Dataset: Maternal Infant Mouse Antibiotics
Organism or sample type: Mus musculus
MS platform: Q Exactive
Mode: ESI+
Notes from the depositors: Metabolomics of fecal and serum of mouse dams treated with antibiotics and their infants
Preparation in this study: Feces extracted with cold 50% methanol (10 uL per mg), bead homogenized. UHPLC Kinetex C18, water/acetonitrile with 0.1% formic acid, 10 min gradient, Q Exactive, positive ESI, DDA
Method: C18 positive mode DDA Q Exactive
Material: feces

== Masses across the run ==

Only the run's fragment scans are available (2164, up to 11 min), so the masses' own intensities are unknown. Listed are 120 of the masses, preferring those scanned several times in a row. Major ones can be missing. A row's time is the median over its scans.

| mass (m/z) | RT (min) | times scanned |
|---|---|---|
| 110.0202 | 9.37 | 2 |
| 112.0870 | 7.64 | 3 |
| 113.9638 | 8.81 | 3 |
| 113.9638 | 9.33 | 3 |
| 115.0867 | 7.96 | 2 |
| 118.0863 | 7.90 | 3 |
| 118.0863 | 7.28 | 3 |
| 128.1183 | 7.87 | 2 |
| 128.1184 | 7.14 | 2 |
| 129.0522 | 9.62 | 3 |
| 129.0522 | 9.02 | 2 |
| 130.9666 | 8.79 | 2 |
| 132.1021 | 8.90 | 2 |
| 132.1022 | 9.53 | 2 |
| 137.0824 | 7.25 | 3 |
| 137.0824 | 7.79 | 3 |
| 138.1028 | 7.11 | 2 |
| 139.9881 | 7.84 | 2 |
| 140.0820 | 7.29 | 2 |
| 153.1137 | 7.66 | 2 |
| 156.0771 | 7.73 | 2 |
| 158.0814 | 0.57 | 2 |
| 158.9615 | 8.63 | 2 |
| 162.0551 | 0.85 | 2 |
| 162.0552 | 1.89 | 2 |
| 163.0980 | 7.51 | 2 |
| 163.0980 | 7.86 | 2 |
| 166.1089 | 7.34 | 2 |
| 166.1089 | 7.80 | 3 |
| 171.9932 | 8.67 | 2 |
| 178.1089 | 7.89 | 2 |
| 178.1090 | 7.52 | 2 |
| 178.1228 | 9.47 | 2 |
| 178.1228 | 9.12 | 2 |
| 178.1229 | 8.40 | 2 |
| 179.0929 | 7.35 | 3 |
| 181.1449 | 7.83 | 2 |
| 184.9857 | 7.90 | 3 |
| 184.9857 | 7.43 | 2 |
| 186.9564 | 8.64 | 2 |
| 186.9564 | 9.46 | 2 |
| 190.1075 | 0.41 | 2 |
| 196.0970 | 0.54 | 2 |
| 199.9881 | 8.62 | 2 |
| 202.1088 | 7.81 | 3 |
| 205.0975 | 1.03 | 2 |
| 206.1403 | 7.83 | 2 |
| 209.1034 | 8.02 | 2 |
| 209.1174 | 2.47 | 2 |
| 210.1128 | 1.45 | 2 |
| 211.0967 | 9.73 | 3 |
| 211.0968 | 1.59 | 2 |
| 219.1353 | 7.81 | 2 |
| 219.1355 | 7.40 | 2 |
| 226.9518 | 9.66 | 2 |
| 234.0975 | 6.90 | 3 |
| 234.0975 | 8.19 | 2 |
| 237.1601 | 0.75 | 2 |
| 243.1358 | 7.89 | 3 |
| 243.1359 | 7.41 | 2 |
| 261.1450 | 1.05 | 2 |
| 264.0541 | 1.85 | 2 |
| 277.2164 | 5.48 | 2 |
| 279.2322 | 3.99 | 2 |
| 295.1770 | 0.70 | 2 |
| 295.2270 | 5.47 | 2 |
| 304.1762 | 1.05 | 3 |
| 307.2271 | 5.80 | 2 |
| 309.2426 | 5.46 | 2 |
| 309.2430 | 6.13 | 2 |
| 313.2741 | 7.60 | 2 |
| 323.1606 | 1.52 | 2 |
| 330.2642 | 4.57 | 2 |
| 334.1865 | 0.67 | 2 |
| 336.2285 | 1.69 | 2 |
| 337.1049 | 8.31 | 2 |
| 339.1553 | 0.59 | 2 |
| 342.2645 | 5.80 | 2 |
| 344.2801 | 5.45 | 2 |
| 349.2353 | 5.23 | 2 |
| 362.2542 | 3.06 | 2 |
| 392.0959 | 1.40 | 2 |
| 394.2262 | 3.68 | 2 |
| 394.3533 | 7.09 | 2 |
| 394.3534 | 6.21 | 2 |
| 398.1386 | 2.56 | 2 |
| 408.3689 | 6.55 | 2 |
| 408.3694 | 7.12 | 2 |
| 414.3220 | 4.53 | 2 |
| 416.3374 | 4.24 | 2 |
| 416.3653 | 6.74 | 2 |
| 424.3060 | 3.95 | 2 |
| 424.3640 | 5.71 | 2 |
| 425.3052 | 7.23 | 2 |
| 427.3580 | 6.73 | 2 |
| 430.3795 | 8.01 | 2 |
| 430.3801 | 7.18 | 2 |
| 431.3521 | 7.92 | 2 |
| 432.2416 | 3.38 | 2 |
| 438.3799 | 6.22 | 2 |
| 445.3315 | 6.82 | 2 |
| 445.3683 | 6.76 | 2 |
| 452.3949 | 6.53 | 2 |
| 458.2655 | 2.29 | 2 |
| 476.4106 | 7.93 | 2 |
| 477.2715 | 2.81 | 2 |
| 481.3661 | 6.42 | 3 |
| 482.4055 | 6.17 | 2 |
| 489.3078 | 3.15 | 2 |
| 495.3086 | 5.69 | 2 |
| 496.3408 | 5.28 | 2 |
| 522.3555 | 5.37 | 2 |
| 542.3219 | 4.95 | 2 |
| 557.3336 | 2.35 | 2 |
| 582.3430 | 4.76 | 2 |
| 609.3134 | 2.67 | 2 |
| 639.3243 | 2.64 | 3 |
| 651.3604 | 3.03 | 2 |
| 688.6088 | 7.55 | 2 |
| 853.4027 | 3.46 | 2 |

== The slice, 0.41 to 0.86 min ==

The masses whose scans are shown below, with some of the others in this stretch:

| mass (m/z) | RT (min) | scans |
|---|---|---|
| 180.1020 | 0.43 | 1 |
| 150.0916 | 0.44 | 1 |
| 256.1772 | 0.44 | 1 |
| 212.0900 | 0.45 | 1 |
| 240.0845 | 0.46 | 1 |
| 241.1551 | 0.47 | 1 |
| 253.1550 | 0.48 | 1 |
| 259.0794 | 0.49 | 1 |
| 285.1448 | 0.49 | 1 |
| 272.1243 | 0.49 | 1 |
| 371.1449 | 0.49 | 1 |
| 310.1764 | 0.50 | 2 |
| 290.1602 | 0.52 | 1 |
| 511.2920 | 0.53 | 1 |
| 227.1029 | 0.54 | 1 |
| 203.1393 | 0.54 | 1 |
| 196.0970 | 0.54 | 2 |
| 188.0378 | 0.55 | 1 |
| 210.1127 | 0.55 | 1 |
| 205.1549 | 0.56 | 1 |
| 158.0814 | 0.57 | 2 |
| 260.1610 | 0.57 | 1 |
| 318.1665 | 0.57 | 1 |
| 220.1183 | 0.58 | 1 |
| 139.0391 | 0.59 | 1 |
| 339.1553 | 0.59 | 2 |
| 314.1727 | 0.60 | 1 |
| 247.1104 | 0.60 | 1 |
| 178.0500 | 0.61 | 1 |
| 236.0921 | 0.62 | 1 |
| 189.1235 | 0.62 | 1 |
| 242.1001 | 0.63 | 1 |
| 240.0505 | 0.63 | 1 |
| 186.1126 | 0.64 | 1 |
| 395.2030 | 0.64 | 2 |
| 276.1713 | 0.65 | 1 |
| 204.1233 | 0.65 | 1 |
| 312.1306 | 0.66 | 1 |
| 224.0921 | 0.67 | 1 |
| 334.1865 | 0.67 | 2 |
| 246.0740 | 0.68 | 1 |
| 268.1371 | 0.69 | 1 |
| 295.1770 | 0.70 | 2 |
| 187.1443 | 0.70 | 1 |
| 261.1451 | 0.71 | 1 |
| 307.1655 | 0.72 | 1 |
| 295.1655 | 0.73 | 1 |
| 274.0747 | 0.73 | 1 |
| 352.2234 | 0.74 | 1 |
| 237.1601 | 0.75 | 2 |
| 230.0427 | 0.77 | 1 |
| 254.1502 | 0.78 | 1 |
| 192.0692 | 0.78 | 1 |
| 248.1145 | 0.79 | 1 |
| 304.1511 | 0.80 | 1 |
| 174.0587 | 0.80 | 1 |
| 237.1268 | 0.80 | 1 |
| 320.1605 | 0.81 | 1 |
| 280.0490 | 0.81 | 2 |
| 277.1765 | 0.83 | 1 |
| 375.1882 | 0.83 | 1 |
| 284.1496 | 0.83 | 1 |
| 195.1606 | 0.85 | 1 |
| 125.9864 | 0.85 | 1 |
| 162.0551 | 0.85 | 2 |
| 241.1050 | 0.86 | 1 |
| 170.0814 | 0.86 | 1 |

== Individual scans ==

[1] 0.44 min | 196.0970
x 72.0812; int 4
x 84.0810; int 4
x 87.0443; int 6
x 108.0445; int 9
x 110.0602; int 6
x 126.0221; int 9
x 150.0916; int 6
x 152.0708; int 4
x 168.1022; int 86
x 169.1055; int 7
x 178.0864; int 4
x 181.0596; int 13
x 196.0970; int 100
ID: Ion C10H14NO3+, likely [M+H]+ of C10H13NO3; structure open. Confidence 0.73.
Peak formulas, by exact mass: 196.0970: C10H14NO3+ (precursor); 178.0864: C10H12NO2+; 168.1022: C9H14NO2+; 152.0708: C8H10NO2+; 150.0916: C9H12NO+; 110.0602: C6H8NO+; 108.0445: C6H6NO+; 87.0443: C4H7O2+; 84.0810: C5H10N+; 72.0812: C4H10N+

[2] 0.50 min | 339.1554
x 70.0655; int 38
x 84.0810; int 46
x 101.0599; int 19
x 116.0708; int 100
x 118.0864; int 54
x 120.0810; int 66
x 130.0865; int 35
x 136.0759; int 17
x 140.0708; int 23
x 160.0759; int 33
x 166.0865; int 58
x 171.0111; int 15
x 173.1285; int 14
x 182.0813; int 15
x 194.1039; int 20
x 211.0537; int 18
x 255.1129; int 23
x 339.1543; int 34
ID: Ion C16H23N2O6+, likely [M+H]+ of C16H22N2O6; structure open. Confidence 0.79.
Peak formulas, by exact mass: 339.1543: C16H23N2O6+ (precursor); 255.1129: C15H15N2O2+; 182.0813: C9H12NO3+; 173.1285: C8H17N2O2+; 166.0865: C9H12NO2+; 160.0759: C10H10NO+; 140.0708: C7H10NO2+; 136.0759: C8H10NO+; 130.0865: C6H12NO2+; 120.0810: C8H10N+; 118.0864: C5H12NO2+; 116.0708: C5H10NO2+; 101.0599: C5H9O2+; 84.0810: C5H10N+; 70.0655: C4H8N+

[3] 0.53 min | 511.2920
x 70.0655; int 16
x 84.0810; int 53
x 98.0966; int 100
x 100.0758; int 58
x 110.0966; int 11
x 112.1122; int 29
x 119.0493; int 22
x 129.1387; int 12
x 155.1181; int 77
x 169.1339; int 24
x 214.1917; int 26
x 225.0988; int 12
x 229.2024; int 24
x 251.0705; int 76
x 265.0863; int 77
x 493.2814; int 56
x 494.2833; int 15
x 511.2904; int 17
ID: Ion C28H39N4O5+, likely [M+H]+ of C28H38N4O5; structure open. Confidence 0.76.
Peak formulas, by exact mass: 511.2904: C28H39N4O5+ (precursor); 493.2814: C28H37N4O4+; 265.0863: C17H13O3+; 251.0705: C16H11O3+; 229.2024: C11H25N4O+; 225.0988: C9H13N4O3+; 214.1917: C11H24N3O+; 169.1339: C9H17N2O+; 155.1181: C8H15N2O+; 129.1387: C7H17N2+; 119.0493: C8H7O+; 112.1122: C7H14N+; 110.0966: C7H12N+; 100.0758: C5H10NO+; 98.0966: C6H12N+; 84.0810: C5H10N+; 70.0655: C4H8N+

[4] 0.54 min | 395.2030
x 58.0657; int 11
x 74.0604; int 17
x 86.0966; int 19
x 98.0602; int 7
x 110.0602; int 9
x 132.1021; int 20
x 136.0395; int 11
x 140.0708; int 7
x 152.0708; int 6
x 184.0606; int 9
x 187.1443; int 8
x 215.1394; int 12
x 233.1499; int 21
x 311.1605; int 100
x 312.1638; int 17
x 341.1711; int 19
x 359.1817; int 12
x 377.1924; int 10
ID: Ion C16H31N2O9+, likely [M+H]+ of C16H30N2O9; structure open. Confidence 0.87.
Peak formulas, by exact mass: 377.1924: C16H29N2O8+; 359.1817: C16H27N2O7+; 341.1711: C16H25N2O6+; 311.1605: C15H23N2O5+; 233.1499: C10H21N2O4+; 215.1394: C10H19N2O3+; 187.1443: C9H19N2O2+; 184.0606: C8H10NO4+; 152.0708: C8H10NO2+; 140.0708: C7H10NO2+; 136.0395: C7H6NO2+; 132.1021: C6H14NO2+; 110.0602: C6H8NO+; 98.0602: C5H8NO+; 86.0966: C5H12N+; 74.0604: C3H8NO+; 58.0657: C3H8N+

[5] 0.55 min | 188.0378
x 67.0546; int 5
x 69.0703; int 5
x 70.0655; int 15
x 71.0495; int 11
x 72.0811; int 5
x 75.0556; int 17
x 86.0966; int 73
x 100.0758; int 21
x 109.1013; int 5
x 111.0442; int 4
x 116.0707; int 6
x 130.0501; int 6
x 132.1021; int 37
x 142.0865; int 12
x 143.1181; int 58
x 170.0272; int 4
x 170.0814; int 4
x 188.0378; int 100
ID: Low-mass fragments fit 130.0501 C5H8NO3+, 116.0707 C5H10NO2+, 111.0442 C6H7O2+, 100.0758 C5H10NO+, 71.0495 C4H7O+, 70.0655 C4H8N+, 69.0703 C5H9+, 67.0546 C5H7+. Often a marker: 70.0655 (proline immonium); isomers are possible. Formula: undetermined. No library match.

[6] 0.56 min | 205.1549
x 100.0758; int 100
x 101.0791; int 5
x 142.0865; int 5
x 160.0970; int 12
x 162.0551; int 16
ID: Ion formula C9H21N2O3+; adduct and structure open. Confidence 0.98.
Peak formulas, by exact mass: 160.0970: C7H14NO3+; 142.0865: C7H12NO2+; 100.0758: C5H10NO+

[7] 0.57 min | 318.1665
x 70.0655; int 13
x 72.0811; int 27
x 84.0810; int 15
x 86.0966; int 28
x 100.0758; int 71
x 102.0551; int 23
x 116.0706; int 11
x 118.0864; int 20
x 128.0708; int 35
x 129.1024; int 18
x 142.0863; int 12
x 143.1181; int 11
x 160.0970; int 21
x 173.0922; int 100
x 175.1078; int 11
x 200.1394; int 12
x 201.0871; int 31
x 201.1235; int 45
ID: Ion C13H24N3O6+, likely [M+H]+ of C13H23N3O6; structure open. Confidence 0.99.
Peak formulas, by exact mass: 201.1235: C9H17N2O3+; 201.0871: C8H13N2O4+; 200.1394: C9H18N3O2+; 175.1078: C7H15N2O3+; 173.0922: C7H13N2O3+; 160.0970: C7H14NO3+; 143.1181: C7H15N2O+; 142.0863: C7H12NO2+; 129.1024: C6H13N2O+; 128.0708: C6H10NO2+; 118.0864: C5H12NO2+; 116.0706: C5H10NO2+; 102.0551: C4H8NO2+; 100.0758: C5H10NO+; 86.0966: C5H12N+; 84.0810: C5H10N+; 72.0811: C4H10N+; 70.0655: C4H8N+

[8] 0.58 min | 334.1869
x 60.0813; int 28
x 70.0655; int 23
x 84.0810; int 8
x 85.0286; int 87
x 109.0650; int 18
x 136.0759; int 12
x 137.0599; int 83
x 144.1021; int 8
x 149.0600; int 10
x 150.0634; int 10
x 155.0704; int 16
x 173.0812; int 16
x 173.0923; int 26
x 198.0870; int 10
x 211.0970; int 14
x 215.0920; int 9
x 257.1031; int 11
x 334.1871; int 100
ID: Probably CAR 8:1;O3, C15H27NO7, as [M+H]+. Confidence 0.79.
Peak formulas, by exact mass: 334.1871: C15H28NO7+ (precursor); 257.1031: C12H17O6+; 215.0920: C10H15O5+; 173.0812: C8H13O4+; 155.0704: C8H11O3+; 149.0600: C9H9O2+; 144.1021: C7H14NO2+; 137.0599: C8H9O2+; 136.0759: C8H10NO+; 109.0650: C7H9O+; 85.0286: C4H5O2+; 84.0810: C5H10N+; 70.0655: C4H8N+; 60.0813: C3H10N+

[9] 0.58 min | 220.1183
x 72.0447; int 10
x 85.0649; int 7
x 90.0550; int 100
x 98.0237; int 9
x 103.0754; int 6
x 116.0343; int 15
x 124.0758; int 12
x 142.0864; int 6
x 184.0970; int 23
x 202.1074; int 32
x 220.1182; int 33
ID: pantothenic acid, C9H17NO5, [M+H]+, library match (level 2). SMILES CC(C)(CO)C(O)C(=O)NCCC(=O)O.
Peak formulas, by exact mass: 220.1182: C9H18NO5+ (precursor); 202.1074: C9H16NO4+; 184.0970: C9H14NO3+; 142.0864: C7H12NO2+; 124.0758: C7H10NO+; 116.0343: C4H6NO3+ (*C(=O)NCCC(=O)O); 103.0754: C5H11O2+ (*C(O)C(C)(C)CO); 98.0237: C4H4NO2+; 90.0550: C3H8NO2+; 85.0649: C5H9O+; 72.0447: C3H6NO+

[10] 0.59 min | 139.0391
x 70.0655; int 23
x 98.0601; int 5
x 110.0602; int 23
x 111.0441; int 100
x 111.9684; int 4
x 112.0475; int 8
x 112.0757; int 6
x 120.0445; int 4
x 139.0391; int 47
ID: Mass differences fit CO to 111.0441. Low-mass fragments fit 111.0441 C6H7O2+. Formula: undetermined. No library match.

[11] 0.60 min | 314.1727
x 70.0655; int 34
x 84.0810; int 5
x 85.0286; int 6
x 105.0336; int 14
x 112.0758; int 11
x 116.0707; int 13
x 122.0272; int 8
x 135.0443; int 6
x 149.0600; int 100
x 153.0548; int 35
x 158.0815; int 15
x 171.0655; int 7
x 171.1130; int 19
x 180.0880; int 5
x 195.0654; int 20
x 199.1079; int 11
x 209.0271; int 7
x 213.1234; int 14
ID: Likely Thr-Pro-Pro, CC(O)C(N)C(=O)N1CCCC1C(=O)N1CCCC1C(=O)O or a close isomer (C14H23N3O5, [M+H]+). Confidence 0.73.
Peak formulas, by exact mass: 213.1234: C10H17N2O3+; 199.1079: C9H15N2O3+; 195.0654: C10H11O4+; 171.1130: C8H15N2O2+; 171.0655: C8H11O4+; 158.0815: C7H12NO3+; 153.0548: C8H9O3+; 149.0600: C9H9O2+; 135.0443: C8H7O2+; 116.0707: C5H10NO2+; 112.0758: C6H10NO+; 105.0336: C7H5O+; 85.0286: C4H5O2+; 84.0810: C5H10N+; 70.0655: C4H8N+

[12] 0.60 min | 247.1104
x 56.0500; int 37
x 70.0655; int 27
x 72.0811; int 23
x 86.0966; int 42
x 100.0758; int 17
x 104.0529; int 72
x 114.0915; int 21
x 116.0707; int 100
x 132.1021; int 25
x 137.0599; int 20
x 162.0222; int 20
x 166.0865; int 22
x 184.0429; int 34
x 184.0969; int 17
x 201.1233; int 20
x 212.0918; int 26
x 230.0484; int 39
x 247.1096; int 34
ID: Likely Methionylproline, CSCCC(N)C(=O)N1CCCC1C(=O)O or a close isomer (C10H18N2O3S, [M+H]+). Confidence 0.73.
Peak formulas, by exact mass: 247.1096: C10H19N2O3S+ (precursor); 201.1233: C9H17N2O3+; 184.0969: C9H14NO3+; 184.0429: C8H10NO2S+; 166.0865: C9H12NO2+; 162.0222: C5H8NO3S+; 137.0599: C8H9O2+; 132.1021: C6H14NO2+; 116.0707: C5H10NO2+; 114.0915: C6H12NO+; 104.0529: C4H10NS+; 100.0758: C5H10NO+; 86.0966: C5H12N+; 72.0811: C4H10N+; 70.0655: C4H8N+; 56.0500: C3H6N+

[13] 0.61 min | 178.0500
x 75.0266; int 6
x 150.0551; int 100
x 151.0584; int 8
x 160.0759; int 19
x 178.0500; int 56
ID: Ion C9H8NO3+, likely [M+H]+ of C9H7NO3; structure open. Confidence 0.86.
Peak formulas, by exact mass: 178.0500: C9H8NO3+ (precursor); 150.0551: C8H8NO2+

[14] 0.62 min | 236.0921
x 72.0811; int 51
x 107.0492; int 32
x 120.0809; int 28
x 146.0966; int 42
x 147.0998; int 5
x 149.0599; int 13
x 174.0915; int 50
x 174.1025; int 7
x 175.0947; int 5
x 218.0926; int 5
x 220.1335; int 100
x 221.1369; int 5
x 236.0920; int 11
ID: Ion C12H14NO4+, likely [M+H]+ of C12H13NO4; structure open. Confidence 0.94. Class: Carboxylic acids and derivatives.
Peak formulas, by exact mass: 236.0920: C12H14NO4+ (precursor); 174.0915: C11H12NO+; 149.0599: C9H9O2+; 146.0966: C10H12N+; 120.0809: C8H10N+; 107.0492: C7H7O+; 72.0811: C4H10N+
Structure candidates for C12H13NO4 [M+H]+, most likely first: 2-(2-oxopropanoylamino)-3-phenylpropanoic acid, CC(=O)C(=O)NC(Cc1ccccc1)C(=O)O 14%; 2-(ethenoxycarbonylamino)-3-phenylpropanoic acid, C=COC(=O)NC(Cc1ccccc1)C(=O)O 5%; none of these 81%

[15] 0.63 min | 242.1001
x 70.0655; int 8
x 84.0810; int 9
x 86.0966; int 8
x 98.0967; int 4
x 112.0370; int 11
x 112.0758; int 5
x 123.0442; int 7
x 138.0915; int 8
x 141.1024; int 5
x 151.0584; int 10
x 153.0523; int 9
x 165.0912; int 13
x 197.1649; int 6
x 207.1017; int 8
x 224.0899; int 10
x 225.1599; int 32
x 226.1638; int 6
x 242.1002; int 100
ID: Comes out with scan 9, and together they fit one molecule, C9H17NO5, as [M+H]+ there and [M+Na]+ here. The ion is then C9H17NNaO5+.
Peak formulas, by exact mass: 242.1002: C9H17NNaO5+ (precursor); 224.0899: C9H15NNaO4+; 153.0523: C6H10NaO3+; 138.0915: C8H12NO+; 123.0442: C7H7O2+; 112.0758: C6H10NO+; 112.0370: C3H7NNaO2+; 98.0967: C6H12N+; 86.0966: C5H12N+; 84.0810: C5H10N+; 70.0655: C4H8N+

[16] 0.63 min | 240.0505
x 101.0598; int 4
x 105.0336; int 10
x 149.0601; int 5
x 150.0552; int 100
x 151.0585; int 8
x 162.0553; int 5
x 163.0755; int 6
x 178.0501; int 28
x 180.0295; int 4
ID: Ion C10H10NO6+, likely [M+H]+ of C10H9NO6; structure open. Confidence 0.85.
Peak formulas, by exact mass: 180.0295: C8H6NO4+; 178.0501: C9H8NO3+; 162.0553: C9H8NO2+; 150.0552: C8H8NO2+; 149.0601: C9H9O2+; 105.0336: C7H5O+

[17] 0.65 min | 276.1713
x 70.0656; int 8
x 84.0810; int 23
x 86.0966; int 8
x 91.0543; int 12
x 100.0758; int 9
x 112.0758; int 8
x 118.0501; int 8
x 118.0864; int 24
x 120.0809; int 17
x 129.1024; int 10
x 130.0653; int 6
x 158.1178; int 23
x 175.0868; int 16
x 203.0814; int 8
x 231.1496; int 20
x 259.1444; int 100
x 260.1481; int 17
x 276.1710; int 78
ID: Ion formula C15H22N3O2+; adduct and structure open. Confidence 1.00.
Peak formulas, by exact mass: 276.1710: C15H22N3O2+ (precursor); 259.1444: C15H19N2O2+; 231.1496: C14H19N2O+; 203.0814: C11H11N2O2+; 175.0868: C10H11N2O+; 158.1178: C8H16NO2+; 130.0653: C9H8N+; 129.1024: C6H13N2O+; 120.0809: C8H10N+; 118.0864: C5H12NO2+; 112.0758: C6H10NO+; 100.0758: C5H10NO+; 91.0543: C7H7+; 86.0966: C5H12N+; 84.0810: C5H10N+; 70.0656: C4H8N+
Structure candidates for C15H21N3O2 [M+H]+, most likely first: 3-(4-aminobutyl)-6-benzylpiperazine-2,5-dione, NCCCCC1NC(=O)C(Cc2ccccc2)NC1=O 41%; none of these 59%

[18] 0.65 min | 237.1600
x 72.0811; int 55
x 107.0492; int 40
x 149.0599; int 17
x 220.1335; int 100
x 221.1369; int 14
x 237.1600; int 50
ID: Tentatively N-(4-aminobutyl)-3-(4-hydroxyphenyl)propanimidic acid, NCCCCNC(=O)CCc1ccc(O)cc1 (C13H20N2O2, [M+H]+). Confidence 0.53.
Peak formulas, by exact mass: 237.1600: C13H21N2O2+ (precursor); 220.1335: C13H18NO2+; 149.0599: C9H9O2+; 107.0492: C7H7O+; 72.0811: C4H10N+
Structure candidates for C13H20N2O2 [M+H]+, most likely first: N-(4-aminobutyl)-3-(4-hydroxyphenyl)propanimidic acid, NCCCCNC(=O)CCc1ccc(O)cc1 53%; N-(4-aminobutyl)-3-(2-hydroxyphenyl)propanamide, NCCCCNC(=O)CCc1ccccc1O 9%; none of these 38%

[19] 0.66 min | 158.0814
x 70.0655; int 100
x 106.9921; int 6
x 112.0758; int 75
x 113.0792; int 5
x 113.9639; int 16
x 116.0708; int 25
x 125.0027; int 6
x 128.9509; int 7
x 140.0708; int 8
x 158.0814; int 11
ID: Likely N-acetylproline, CC(=O)N1CCCC1C(=O)O (C7H11NO3, [M+H]+). Confidence 0.72.
Peak formulas, by exact mass: 158.0814: C7H12NO3+ (precursor); 140.0708: C7H10NO2+; 116.0708: C5H10NO2+; 112.0758: C6H10NO+; 70.0655: C4H8N+ pyrrolinium (proline/pyrrolidine immonium)
Structure candidates for C7H11NO3 [M+H]+, most likely first: N-acetylproline, CC(=O)N1CCCC1C(=O)O 72%; none of these 28%

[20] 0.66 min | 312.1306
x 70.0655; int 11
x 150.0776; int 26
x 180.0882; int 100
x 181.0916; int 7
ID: Likely N2,N2-Dimethylguanosine, CN(C)c1nc2c(ncn2C2OC(CO)C(O)C2O)c(=O)[nH]1 or a close isomer (C12H17N5O5, [M+H]+). Confidence 0.72. Class: Purine nucleosides.
Peak formulas, by exact mass: 180.0882: C7H10N5O+; 150.0776: C6H8N5+; 70.0655: C4H8N+
Structure candidates for C12H17N5O5 [M+H]+, most likely first: N2,N2-Dimethylguanosine, CN(C)c1nc2c(ncn2C2OC(CO)C(O)C2O)c(=O)[nH]1 36%; none of these 64%

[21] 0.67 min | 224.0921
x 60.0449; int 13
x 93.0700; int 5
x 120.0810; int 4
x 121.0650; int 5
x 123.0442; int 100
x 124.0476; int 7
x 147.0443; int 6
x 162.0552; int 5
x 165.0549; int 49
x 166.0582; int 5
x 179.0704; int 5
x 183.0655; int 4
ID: Ion C11H14NO4+, likely [M+H]+ of C11H13NO4; structure open. Confidence 0.98.
Peak formulas, by exact mass: 183.0655: C9H11O4+; 179.0704: C10H11O3+; 165.0549: C9H9O3+; 162.0552: C9H8NO2+; 147.0443: C9H7O2+; 123.0442: C7H7O2+; 121.0650: C8H9O+; 120.0810: C8H10N+; 93.0700: C7H9+; 60.0449: C2H6NO+
Structure candidates for C11H13NO4 [M+H]+, most likely first: 3-acetamido-3-(4-hydroxyphenyl)propanoic acid, CC(=O)NC(CC(=O)O)c1ccc(O)cc1 (in silico) 12%; none of these 88%

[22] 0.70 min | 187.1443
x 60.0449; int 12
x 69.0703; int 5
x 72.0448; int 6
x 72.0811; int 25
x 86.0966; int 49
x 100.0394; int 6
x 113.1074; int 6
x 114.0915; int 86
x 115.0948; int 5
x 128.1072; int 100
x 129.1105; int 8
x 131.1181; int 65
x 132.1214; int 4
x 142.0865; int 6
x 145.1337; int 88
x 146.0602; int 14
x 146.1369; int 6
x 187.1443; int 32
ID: Ion C9H19N2O2+, likely [M+H]+ of C9H18N2O2; structure open. Confidence 0.97.
Peak formulas, by exact mass: 187.1443: C9H19N2O2+ (precursor); 145.1337: C7H17N2O+; 142.0865: C7H12NO2+; 131.1181: C6H15N2O+; 128.1072: C7H14NO+; 114.0915: C6H12NO+; 113.1074: C6H13N2+; 100.0394: C4H6NO2+; 86.0966: C5H12N+; 72.0811: C4H10N+; 72.0448: C3H6NO+; 69.0703: C5H9+; 60.0449: C2H6NO+
Structure candidates for C9H18N2O2 [M+H]+, most likely first: N-(4-acetamidobutyl)propanamide, CCC(=O)NCCCCNC(C)=O (in silico) 23%; none of these 77%

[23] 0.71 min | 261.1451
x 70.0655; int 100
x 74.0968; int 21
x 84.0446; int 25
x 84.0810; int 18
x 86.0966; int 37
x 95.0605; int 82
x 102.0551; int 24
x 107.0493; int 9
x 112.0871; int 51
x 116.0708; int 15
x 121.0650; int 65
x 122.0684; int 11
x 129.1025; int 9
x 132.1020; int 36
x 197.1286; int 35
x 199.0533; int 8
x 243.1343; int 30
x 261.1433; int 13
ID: Ion C11H21N2O5+, likely [M+H]+ of C11H20N2O5; structure open. Confidence 0.99.
Peak formulas, by exact mass: 261.1433: C11H21N2O5+ (precursor); 243.1343: C11H19N2O4+; 197.1286: C10H17N2O2+; 132.1020: C6H14NO2+; 129.1025: C6H13N2O+; 121.0650: C8H9O+; 116.0708: C5H10NO2+; 107.0493: C7H7O+; 102.0551: C4H8NO2+; 95.0605: C5H7N2+; 86.0966: C5H12N+; 84.0810: C5H10N+; 84.0446: C4H6NO+; 74.0968: C4H12N+; 70.0655: C4H8N+
Structure candidates for C11H20N2O5 [M+H]+, most likely first: Glu-Leu, CC(C)CC(NC(=O)C(N)CCC(=O)O)C(=O)O 11%; none of these 89%

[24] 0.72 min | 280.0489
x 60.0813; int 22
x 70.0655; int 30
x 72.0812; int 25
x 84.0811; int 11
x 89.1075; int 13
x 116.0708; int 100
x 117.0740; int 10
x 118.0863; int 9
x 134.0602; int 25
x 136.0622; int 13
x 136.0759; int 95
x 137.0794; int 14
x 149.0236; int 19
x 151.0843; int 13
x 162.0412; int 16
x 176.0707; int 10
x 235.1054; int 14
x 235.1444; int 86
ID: Tentative composition C9H14NO7S+. A better scan would help confirm this. Confidence 0.81.
Peak formulas, by exact mass: 149.0236: C8H5O3+

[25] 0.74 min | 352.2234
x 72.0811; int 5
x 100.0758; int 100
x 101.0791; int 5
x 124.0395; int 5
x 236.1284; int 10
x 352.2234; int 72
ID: Ion C18H30N3O4+, likely [M+H]+ of C18H29N3O4; structure open. Confidence 0.92.
Peak formulas, by exact mass: 352.2234: C18H30N3O4+ (precursor); 236.1284: C13H18NO3+; 124.0395: C6H6NO2+; 100.0758: C5H10NO+; 72.0811: C4H10N+
Structure candidates for C18H29N3O4 [M+H]+, most likely first: CC(=O)NCCCNCCCCNC(=O)CCc1ccc(O)c(O)c1 (in silico) 19%; none of these 81%

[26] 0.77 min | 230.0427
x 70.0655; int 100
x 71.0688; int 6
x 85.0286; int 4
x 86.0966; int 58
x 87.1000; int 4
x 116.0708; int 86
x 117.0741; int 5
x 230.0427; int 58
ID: Ion formula C10H9NNaO4+; adduct and structure open. Another ion of the same compound would help confirm this.

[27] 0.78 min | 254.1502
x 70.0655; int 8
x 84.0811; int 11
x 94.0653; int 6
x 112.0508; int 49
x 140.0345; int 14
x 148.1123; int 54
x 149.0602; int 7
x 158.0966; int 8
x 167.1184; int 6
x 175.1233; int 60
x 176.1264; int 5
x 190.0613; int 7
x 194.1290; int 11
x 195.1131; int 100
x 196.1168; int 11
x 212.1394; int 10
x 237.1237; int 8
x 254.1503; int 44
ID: Tentative composition C12H20N3O3+. Confidence 0.72.
Peak formulas, by exact mass: 254.1503: C12H20N3O3+ (precursor); 237.1237: C12H17N2O3+; 212.1394: C10H18N3O2+; 195.1131: C10H15N2O2+; 194.1290: C10H16N3O+; 175.1233: C11H15N2+; 167.1184: C9H15N2O+; 158.0966: C11H12N+; 149.0602: C9H9O2+; 148.1123: C10H14N+; 140.0345: C6H6NO3+; 112.0508: C4H6N3O+; 94.0653: C6H8N+; 84.0811: C5H10N+; 70.0655: C4H8N+

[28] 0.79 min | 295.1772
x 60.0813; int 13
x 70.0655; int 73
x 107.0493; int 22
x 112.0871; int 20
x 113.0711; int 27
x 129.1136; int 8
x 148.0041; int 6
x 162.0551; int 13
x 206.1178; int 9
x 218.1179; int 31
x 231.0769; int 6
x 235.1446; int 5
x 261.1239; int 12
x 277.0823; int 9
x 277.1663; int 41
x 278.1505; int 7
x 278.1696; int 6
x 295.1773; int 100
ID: Tentative composition C14H23N4O3+. Confidence 0.72.
Peak formulas, by exact mass: 295.1773: C14H23N4O3+ (precursor); 278.1505: C14H20N3O3+; 277.1663: C14H21N4O2+; 235.1446: C13H19N2O2+; 218.1179: C13H16NO2+; 206.1178: C12H16NO2+; 162.0551: C9H8NO2+; 129.1136: C5H13N4+; 113.0711: C5H9N2O+; 112.0871: C5H10N3+; 107.0493: C7H7O+; 70.0655: C4H8N+; 60.0813: C3H10N+

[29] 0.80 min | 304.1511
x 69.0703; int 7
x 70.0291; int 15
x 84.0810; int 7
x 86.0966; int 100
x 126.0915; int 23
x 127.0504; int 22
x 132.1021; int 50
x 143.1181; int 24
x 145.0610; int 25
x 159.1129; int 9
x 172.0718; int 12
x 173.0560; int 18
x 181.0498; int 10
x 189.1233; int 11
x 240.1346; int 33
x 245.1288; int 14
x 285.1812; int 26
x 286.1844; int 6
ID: Ion C12H22N3O6+, likely [M+H]+ of C12H21N3O6; structure open. Confidence 0.94.
Peak formulas, by exact mass: 240.1346: C11H18N3O3+; 189.1233: C8H17N2O3+; 181.0498: C9H9O4+; 173.0560: C6H9N2O4+; 172.0718: C6H10N3O3+; 159.1129: C7H15N2O2+; 145.0610: C5H9N2O3+; 143.1181: C7H15N2O+; 132.1021: C6H14NO2+; 127.0504: C5H7N2O2+; 126.0915: C7H12NO+; 86.0966: C5H12N+; 84.0810: C5H10N+; 70.0291: C3H4NO+; 69.0703: C5H9+
Structure candidates for C12H21N3O6 [M+H]+, most likely first: Asp-Gly-Leu, CC(C)CC(NC(=O)CNC(=O)C(N)CC(=O)O)C(=O)O 16%; Asp-Gly-Ile, CCC(C)C(NC(=O)CNC(=O)C(N)CC(=O)O)C(=O)O 9%; none of these 75%

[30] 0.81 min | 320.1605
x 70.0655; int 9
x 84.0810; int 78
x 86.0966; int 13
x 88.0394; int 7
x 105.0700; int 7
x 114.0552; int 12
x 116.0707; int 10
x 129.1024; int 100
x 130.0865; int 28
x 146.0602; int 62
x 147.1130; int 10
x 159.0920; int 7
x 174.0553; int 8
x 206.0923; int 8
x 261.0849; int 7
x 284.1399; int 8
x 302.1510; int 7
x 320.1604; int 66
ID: Ion C16H22N3O4+, likely [M+H]+ of C16H21N3O4; structure open. Confidence 0.88.
Peak formulas, by exact mass: 320.1604: C16H22N3O4+ (precursor); 302.1510: C16H20N3O3+; 284.1399: C16H18N3O2+; 206.0923: C10H12N3O2+; 174.0553: C10H8NO2+; 159.0920: C10H11N2+; 147.1130: C6H15N2O2+; 146.0602: C9H8NO+; 130.0865: C6H12NO2+; 129.1024: C6H13N2O+; 116.0707: C5H10NO2+; 114.0552: C5H8NO2+; 105.0700: C8H9+; 88.0394: C3H6NO2+; 86.0966: C5H12N+; 84.0810: C5H10N+; 70.0655: C4H8N+
Structure candidates for C16H21N3O4 [M+H]+, most likely first: NCCCCC(NC(=O)Cc1c[nH]c2ccc(O)cc12)C(=O)O (in silico) 12%; NCCCC(NC(Cc1c[nH]c2ccccc12)C(=O)O)C(=O)O 4%; none of these 84%

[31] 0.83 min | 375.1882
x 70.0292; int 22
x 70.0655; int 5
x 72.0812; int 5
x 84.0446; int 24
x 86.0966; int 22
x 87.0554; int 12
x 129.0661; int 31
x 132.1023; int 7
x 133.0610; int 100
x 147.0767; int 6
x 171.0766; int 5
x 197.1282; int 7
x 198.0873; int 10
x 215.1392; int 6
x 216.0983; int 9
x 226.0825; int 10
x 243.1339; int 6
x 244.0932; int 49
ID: Ion C15H27N4O7+, likely [M+H]+ of C15H26N4O7; structure open. Confidence 0.99.
Peak formulas, by exact mass: 244.0932: C9H14N3O5+; 243.1339: C11H19N2O4+; 226.0825: C9H12N3O4+; 216.0983: C8H14N3O4+; 215.1392: C10H19N2O3+; 198.0873: C8H12N3O3+; 197.1282: C10H17N2O2+; 171.0766: C7H11N2O3+; 147.0767: C5H11N2O3+; 133.0610: C4H9N2O3+; 132.1023: C6H14NO2+; 129.0661: C5H9N2O2+; 87.0554: C3H7N2O+; 86.0966: C5H12N+; 84.0446: C4H6NO+; 72.0812: C4H10N+; 70.0655: C4H8N+; 70.0292: C3H4NO+

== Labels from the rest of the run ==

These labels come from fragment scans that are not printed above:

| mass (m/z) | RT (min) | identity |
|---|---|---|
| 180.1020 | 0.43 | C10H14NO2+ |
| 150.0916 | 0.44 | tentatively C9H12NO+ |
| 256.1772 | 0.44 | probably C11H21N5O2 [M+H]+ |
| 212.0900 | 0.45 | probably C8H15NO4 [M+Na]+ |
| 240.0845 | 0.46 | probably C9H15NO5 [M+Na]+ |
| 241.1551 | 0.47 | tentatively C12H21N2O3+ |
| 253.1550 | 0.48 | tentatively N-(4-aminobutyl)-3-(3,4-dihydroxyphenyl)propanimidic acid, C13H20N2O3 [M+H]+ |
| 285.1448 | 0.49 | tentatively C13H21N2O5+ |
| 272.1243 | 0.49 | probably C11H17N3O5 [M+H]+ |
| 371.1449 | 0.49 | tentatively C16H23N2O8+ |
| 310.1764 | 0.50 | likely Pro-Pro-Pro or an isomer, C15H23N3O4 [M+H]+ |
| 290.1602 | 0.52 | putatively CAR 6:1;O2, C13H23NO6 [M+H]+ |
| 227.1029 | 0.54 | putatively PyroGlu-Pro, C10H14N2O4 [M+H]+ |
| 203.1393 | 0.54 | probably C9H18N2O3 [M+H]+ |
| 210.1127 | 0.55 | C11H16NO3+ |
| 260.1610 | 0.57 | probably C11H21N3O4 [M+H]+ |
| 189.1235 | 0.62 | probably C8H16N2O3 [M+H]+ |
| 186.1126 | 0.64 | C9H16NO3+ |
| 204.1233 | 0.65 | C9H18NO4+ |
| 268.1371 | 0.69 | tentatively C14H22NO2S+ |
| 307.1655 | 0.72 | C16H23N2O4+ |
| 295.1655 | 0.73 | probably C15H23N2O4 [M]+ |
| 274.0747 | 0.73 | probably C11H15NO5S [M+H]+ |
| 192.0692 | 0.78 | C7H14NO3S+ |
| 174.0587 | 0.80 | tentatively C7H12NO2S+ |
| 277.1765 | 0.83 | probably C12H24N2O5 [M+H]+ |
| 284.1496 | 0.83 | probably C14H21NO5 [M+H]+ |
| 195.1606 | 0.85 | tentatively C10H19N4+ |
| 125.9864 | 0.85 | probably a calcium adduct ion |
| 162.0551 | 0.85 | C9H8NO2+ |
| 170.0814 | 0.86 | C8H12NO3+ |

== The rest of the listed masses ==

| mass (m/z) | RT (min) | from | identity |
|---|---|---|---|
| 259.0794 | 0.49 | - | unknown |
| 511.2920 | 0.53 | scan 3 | probably C28H38N4O5 [M+H]+ |
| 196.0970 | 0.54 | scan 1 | probably C10H13NO3 [M+H]+ |
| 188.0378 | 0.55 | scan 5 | unknown |
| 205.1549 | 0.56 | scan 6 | C9H21N2O3+ |
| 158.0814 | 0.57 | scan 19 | likely N-acetylproline, C7H11NO3 [M+H]+ |
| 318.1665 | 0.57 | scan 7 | probably C13H23N3O6 [M+H]+ |
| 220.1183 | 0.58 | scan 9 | putatively pantothenic acid, C9H17NO5 [M+H]+ |
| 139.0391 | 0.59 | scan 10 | unknown |
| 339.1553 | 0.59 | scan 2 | probably C16H22N2O6 [M+H]+ |
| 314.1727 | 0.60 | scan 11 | likely Thr-Pro-Pro or an isomer, C14H23N3O5 [M+H]+ |
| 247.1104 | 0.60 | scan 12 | likely Methionylproline or an isomer, C10H18N2O3S [M+H]+ |
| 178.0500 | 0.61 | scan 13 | probably C9H7NO3 [M+H]+ |
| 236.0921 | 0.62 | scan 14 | probably C12H13NO4 [M+H]+ |
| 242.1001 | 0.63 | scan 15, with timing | probably [M+Na]+ of the molecule that gives 220.1183 (putatively pantothenic acid) |
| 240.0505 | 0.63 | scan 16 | probably C10H9NO6 [M+H]+ |
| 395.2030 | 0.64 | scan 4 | probably C16H30N2O9 [M+H]+ |
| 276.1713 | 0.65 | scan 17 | C15H22N3O2+ |
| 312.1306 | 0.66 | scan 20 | likely N2,N2-Dimethylguanosine or an isomer, C12H17N5O5 [M+H]+ |
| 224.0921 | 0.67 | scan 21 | probably C11H13NO4 [M+H]+ |
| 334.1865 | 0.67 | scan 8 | likely CAR 8:1;O3, C15H27NO7 [M+H]+ |
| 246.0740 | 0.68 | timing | probably [M+Na]+ of the molecule that gives 224.0921 (C11H13NO4) |
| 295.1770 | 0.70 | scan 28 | tentatively C14H23N4O3+ |
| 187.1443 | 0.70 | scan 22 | probably C9H18N2O2 [M+H]+ |
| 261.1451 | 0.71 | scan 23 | probably C11H20N2O5 [M+H]+ |
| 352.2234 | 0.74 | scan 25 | probably C18H29N3O4 [M+H]+ |
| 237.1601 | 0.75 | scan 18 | tentatively N-(4-aminobutyl)-3-(4-hydroxyphenyl)propanimidic acid, C13H20N2O2 [M+H]+ |
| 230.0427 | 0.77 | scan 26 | probably C10H9NNaO4+ |
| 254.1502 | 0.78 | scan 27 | tentatively C12H20N3O3+ |
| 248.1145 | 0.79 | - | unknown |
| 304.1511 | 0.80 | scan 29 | probably C12H21N3O6 [M+H]+ |
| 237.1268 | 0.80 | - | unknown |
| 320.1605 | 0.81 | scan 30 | probably C16H21N3O4 [M+H]+ |
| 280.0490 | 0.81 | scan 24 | tentatively C9H14NO7S+ |
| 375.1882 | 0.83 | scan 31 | probably C15H26N4O7 [M+H]+ |
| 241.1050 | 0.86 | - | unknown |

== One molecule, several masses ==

- At 0.58 min, 2 masses probably come from one molecule, putatively pantothenic acid (C9H17NO5): 220.1183 [M+H]+ and 242.1001 [M+Na]+.
- At 0.67 min, 2 masses probably come from one molecule, C11H13NO4: 224.0921 [M+H]+ and 246.0740 [M+Na]+.